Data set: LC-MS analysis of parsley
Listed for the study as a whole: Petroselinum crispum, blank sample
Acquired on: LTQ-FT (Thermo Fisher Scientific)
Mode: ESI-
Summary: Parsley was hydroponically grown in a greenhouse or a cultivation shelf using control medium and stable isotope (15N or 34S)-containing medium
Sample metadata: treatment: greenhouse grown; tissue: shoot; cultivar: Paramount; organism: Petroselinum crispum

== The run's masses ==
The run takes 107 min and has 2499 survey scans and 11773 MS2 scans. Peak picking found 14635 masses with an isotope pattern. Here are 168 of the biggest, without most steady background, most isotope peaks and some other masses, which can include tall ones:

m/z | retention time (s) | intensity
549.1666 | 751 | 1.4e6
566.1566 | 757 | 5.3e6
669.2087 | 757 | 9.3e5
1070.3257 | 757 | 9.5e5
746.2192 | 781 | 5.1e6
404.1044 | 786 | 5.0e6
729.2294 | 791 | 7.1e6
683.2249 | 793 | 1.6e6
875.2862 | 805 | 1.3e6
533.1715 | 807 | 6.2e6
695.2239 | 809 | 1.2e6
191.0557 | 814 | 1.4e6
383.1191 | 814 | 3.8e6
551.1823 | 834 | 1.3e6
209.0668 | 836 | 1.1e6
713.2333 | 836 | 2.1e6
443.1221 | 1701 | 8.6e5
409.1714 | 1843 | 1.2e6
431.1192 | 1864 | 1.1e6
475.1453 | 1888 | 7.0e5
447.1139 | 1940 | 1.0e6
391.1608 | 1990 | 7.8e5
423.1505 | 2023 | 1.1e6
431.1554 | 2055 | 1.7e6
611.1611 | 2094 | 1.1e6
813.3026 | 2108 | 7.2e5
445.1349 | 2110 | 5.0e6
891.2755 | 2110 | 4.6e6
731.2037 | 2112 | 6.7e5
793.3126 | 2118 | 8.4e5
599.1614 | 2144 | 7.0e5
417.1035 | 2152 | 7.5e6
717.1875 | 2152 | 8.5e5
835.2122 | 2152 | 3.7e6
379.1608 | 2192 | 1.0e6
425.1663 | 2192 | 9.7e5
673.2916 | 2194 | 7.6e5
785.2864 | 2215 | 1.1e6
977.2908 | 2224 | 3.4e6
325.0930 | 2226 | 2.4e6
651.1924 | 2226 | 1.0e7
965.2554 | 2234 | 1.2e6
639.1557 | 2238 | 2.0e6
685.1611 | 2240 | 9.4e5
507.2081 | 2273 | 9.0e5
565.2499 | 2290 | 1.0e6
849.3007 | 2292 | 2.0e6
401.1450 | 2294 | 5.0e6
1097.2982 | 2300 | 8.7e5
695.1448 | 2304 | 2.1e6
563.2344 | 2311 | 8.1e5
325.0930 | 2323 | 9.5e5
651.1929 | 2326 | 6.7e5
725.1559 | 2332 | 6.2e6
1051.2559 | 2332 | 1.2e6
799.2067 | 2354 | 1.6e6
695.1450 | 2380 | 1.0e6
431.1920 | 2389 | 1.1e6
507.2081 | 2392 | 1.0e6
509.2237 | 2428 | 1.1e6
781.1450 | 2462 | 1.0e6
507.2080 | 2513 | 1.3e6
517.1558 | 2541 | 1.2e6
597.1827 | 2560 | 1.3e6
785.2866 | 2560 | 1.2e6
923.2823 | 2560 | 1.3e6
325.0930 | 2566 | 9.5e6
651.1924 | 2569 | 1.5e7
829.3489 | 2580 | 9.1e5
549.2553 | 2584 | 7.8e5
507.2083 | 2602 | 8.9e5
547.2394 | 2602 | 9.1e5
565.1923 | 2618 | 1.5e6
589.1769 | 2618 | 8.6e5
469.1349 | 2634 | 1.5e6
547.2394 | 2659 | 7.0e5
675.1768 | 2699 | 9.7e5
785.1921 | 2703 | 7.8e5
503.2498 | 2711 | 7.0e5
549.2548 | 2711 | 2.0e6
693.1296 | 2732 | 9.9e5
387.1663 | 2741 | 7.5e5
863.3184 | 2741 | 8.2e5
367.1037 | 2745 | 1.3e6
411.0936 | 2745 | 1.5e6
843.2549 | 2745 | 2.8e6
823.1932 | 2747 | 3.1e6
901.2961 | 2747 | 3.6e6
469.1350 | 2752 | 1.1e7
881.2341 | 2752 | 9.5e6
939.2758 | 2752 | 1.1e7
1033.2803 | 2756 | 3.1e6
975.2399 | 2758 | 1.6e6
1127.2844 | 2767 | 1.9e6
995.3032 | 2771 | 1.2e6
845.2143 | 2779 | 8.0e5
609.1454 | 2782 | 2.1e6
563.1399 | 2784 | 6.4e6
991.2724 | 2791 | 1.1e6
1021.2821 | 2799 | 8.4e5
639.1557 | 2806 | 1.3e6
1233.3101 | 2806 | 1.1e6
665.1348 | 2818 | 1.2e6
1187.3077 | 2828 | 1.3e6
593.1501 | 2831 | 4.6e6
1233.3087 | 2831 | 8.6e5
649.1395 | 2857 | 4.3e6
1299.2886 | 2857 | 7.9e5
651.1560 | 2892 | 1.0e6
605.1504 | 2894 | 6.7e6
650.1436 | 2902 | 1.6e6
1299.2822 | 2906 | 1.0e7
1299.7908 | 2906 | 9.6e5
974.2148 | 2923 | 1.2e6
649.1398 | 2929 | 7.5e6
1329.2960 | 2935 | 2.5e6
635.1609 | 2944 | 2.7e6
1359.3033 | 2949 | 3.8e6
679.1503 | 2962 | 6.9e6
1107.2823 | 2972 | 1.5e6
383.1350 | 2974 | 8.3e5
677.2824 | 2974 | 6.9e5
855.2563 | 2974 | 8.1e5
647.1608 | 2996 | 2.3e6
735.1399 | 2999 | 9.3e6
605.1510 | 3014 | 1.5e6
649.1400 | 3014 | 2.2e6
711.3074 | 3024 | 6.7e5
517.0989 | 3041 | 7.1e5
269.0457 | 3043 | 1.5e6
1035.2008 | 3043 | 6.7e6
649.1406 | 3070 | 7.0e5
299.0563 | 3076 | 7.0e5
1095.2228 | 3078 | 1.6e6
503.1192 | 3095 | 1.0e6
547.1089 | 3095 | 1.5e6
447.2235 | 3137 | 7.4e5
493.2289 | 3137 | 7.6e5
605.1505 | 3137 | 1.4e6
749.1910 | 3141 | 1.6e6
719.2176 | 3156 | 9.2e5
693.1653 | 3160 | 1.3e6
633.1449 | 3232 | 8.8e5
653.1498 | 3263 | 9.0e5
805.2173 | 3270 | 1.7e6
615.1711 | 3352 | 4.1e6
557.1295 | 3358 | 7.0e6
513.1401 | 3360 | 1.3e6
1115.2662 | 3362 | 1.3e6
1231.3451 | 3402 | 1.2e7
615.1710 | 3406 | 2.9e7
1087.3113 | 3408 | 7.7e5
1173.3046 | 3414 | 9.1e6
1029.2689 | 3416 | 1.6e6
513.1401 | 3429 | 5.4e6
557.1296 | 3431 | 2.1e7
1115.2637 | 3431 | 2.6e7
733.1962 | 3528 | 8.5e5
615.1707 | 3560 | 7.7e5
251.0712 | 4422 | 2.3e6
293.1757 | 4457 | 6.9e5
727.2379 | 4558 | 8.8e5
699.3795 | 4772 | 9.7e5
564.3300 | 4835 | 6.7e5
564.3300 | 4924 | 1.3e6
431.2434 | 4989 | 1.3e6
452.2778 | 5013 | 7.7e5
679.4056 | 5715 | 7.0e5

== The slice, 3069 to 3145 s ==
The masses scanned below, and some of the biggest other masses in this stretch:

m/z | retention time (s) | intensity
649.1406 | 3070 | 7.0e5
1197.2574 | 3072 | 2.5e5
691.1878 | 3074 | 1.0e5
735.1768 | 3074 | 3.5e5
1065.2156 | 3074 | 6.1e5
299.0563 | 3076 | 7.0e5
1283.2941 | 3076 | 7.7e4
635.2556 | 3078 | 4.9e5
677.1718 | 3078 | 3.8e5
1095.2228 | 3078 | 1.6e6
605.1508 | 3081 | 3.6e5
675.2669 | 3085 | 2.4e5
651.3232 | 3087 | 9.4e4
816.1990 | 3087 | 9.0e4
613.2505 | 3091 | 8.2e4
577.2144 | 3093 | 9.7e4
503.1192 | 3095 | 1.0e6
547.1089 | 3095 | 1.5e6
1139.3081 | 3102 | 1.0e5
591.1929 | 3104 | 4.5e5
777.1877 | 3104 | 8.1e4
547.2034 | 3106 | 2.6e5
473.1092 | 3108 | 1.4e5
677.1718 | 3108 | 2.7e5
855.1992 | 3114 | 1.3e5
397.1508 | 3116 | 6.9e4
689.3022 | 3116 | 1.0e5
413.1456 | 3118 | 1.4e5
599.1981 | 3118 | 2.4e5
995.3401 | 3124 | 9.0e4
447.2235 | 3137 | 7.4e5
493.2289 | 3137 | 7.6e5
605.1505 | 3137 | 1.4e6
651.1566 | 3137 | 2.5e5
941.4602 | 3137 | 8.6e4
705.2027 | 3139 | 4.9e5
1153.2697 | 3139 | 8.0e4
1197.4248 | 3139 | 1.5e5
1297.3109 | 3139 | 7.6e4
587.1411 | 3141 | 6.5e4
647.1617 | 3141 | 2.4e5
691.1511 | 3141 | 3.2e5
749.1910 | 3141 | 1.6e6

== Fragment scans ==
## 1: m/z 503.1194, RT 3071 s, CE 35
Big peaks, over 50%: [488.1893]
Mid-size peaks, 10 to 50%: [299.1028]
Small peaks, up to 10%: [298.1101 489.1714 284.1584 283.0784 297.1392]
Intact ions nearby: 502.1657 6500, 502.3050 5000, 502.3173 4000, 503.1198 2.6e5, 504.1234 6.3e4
Ion formula probably C24H23O12-. A better scan would help confirm this. Much of the strong signal is not assigned to this ion.

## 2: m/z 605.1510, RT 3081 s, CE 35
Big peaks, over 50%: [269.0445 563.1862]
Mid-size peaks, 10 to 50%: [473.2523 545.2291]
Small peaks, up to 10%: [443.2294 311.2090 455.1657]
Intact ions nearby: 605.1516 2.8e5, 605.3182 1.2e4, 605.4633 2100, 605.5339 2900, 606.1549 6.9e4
Ion formula probably C28H29O15-. A better scan would help confirm this. Much of the strong signal is not assigned to this ion.

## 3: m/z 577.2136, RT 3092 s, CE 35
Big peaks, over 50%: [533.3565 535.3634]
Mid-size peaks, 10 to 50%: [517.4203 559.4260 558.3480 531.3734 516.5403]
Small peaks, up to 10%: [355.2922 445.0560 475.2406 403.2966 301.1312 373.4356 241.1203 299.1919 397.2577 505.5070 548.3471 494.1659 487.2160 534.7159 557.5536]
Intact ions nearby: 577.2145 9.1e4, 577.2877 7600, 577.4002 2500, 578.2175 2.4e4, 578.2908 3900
Ion formula probably C25H37O15-. Much of the strong signal is not assigned to this ion.

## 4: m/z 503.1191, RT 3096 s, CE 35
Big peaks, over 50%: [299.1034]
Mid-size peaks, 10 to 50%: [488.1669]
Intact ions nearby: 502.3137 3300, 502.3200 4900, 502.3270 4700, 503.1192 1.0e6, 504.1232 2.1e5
Candidate ion formulas, none certain: C18H24N4O11P- 0.29. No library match.

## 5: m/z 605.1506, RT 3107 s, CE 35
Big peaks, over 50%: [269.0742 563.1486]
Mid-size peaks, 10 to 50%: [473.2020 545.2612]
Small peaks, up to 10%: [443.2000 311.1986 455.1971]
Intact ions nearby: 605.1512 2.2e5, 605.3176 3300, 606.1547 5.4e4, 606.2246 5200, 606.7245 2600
Ion formula probably C28H29O15-. A better scan would help confirm this. Much of the strong signal is not assigned to this ion.

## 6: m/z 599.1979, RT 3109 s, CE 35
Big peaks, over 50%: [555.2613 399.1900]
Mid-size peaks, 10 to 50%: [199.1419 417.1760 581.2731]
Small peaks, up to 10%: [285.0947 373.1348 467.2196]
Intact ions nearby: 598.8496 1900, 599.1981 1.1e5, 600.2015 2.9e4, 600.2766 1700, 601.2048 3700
Ion formula probably C27H35O15-. A better scan would help confirm this. Much of the strong signal is not assigned to this ion.

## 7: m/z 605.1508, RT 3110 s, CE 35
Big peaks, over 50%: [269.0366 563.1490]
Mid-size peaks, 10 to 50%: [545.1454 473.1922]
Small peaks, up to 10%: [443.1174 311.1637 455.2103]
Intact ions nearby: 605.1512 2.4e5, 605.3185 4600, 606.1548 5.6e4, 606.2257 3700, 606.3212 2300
Ion formula probably C28H29O15-. A better scan would help confirm this. Much of the strong signal is not assigned to this ion.

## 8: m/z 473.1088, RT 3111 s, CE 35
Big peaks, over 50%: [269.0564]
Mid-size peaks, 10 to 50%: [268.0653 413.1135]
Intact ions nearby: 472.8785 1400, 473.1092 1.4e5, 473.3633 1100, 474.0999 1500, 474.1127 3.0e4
No confident formula. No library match.

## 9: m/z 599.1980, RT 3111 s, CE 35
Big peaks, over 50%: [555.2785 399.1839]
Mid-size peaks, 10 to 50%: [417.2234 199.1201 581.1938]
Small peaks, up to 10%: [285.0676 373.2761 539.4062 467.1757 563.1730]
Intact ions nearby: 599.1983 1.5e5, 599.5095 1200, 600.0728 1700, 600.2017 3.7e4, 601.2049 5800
Ion formula probably C27H35O15-. A better scan would help confirm this. Much of the strong signal is not assigned to this ion.

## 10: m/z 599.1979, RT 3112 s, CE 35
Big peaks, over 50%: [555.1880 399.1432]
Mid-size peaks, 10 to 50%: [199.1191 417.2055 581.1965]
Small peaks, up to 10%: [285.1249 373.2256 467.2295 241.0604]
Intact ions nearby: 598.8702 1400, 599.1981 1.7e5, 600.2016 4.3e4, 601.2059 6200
Ion formula probably C27H35O15-. A better scan would help confirm this. Much of the strong signal is not assigned to this ion.

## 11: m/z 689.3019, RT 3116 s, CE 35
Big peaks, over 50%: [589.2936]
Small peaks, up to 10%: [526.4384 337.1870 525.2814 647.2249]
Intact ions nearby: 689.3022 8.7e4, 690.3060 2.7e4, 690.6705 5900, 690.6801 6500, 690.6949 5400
Candidate ion formulas, none certain: C26H50N4O15P- 0.42. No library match.

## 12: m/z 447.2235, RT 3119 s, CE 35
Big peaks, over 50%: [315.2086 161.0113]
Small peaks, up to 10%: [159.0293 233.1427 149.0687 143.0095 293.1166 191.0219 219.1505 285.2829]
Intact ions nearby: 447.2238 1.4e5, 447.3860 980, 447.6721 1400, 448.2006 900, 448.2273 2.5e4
Ion formula probably C21H35O10-. Another ion of the same compound would help confirm this. Much of the strong signal is not assigned to this ion.

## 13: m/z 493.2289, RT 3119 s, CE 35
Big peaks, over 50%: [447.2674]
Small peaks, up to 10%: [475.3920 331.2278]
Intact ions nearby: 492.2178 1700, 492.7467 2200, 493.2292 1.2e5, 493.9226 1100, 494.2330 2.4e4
Ion formula probably C22H37O12-. A better scan would help confirm this. Much of the strong signal is not assigned to this ion.

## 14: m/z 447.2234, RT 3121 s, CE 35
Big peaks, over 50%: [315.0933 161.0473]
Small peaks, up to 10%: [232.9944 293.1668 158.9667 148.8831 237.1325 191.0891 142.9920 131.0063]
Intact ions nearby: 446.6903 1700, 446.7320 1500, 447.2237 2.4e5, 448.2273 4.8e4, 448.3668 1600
Ion formula probably C21H35O10-. Another ion of the same compound would help confirm this. Much of the strong signal is not assigned to this ion.

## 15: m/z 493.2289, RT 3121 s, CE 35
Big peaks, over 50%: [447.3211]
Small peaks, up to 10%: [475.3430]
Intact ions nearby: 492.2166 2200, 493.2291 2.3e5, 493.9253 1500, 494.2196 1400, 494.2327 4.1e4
Ion formula probably C22H37O12-. A better scan would help confirm this. Much of the strong signal is not assigned to this ion.

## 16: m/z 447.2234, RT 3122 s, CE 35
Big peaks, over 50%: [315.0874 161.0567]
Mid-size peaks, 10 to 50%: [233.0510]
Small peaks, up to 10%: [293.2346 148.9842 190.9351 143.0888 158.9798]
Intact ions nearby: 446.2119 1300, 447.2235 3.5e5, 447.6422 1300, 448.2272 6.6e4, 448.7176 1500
Ion formula probably C21H35O10-. A better scan would help confirm this. Much of the strong signal is not assigned to this ion.

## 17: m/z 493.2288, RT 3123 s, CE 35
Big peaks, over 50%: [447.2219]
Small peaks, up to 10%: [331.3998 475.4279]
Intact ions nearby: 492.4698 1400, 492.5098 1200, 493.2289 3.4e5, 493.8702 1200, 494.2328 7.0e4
Ion formula probably C22H37O12-.
Assigned peaks: 447.2219 C21H35O10- loss of CH2O2

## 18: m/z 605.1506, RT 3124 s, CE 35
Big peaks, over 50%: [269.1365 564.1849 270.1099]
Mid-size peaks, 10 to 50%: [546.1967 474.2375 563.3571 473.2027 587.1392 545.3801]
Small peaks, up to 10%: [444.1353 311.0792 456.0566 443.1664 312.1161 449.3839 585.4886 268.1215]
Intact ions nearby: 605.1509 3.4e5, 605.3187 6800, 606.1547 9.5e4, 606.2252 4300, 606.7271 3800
Ion formula probably C28H29O15-. A better scan would help confirm this. Much of the strong signal is not assigned to this ion.

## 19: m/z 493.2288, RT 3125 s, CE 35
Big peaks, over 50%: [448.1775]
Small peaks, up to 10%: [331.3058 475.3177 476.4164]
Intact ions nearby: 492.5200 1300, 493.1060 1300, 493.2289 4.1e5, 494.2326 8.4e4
Ion formula probably C22H37O12-. A better scan would help confirm this. Much of the strong signal is not assigned to this ion.

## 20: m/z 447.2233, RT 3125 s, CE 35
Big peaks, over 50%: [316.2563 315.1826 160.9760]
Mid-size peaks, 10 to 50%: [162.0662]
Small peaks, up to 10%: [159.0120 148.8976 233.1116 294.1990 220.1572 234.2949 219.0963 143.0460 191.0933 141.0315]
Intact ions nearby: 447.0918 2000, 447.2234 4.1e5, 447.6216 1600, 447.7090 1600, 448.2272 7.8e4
Elutes with scan 17, which has this ion among its fragments, so it may be a piece broken off in the ion source. Going by this scan only: Ion formula probably C21H35O10-. Much of the strong signal is not assigned to this ion.

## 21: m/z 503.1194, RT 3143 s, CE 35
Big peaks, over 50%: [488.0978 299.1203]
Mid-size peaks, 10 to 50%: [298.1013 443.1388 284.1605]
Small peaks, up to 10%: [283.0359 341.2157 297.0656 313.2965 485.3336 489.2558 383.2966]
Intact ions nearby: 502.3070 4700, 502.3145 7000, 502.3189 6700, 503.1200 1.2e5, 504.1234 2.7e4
Ion formula probably C24H23O12-.
Assigned peaks: 298.1013 C21H14O2-•; 488.0978 C23H20O12-•

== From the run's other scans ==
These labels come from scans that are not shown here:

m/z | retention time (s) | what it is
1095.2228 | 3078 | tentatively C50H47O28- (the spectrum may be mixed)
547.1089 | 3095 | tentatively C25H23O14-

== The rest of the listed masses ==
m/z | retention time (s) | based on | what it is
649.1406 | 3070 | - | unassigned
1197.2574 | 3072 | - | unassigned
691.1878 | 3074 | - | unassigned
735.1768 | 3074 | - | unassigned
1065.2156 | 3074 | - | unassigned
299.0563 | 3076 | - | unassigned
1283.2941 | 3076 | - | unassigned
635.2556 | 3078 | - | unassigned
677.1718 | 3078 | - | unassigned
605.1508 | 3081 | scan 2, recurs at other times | tentatively C28H29O15- (the spectrum may be mixed) (perhaps background, or a peak's tail)
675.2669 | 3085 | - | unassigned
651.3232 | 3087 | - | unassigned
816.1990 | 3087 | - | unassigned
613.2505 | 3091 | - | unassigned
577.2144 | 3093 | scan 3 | tentatively C25H37O15- (the spectrum may be mixed)
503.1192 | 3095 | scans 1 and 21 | tentatively C24H23O12- (the spectrum may be mixed)
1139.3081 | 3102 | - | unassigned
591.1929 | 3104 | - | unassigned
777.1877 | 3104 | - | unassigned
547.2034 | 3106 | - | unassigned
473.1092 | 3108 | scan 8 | unassigned
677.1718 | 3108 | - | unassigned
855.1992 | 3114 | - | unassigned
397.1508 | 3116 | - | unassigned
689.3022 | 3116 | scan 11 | unassigned
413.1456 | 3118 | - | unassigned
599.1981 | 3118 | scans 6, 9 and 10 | tentatively C27H35O15- (the spectrum may be mixed)
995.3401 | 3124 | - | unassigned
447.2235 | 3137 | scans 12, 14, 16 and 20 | tentatively C21H35O10- (the spectrum may be mixed)
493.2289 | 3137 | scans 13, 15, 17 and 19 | tentatively C22H37O12- (the spectrum may be mixed)
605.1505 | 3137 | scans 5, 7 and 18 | tentatively C28H29O15- (the spectrum may be mixed)
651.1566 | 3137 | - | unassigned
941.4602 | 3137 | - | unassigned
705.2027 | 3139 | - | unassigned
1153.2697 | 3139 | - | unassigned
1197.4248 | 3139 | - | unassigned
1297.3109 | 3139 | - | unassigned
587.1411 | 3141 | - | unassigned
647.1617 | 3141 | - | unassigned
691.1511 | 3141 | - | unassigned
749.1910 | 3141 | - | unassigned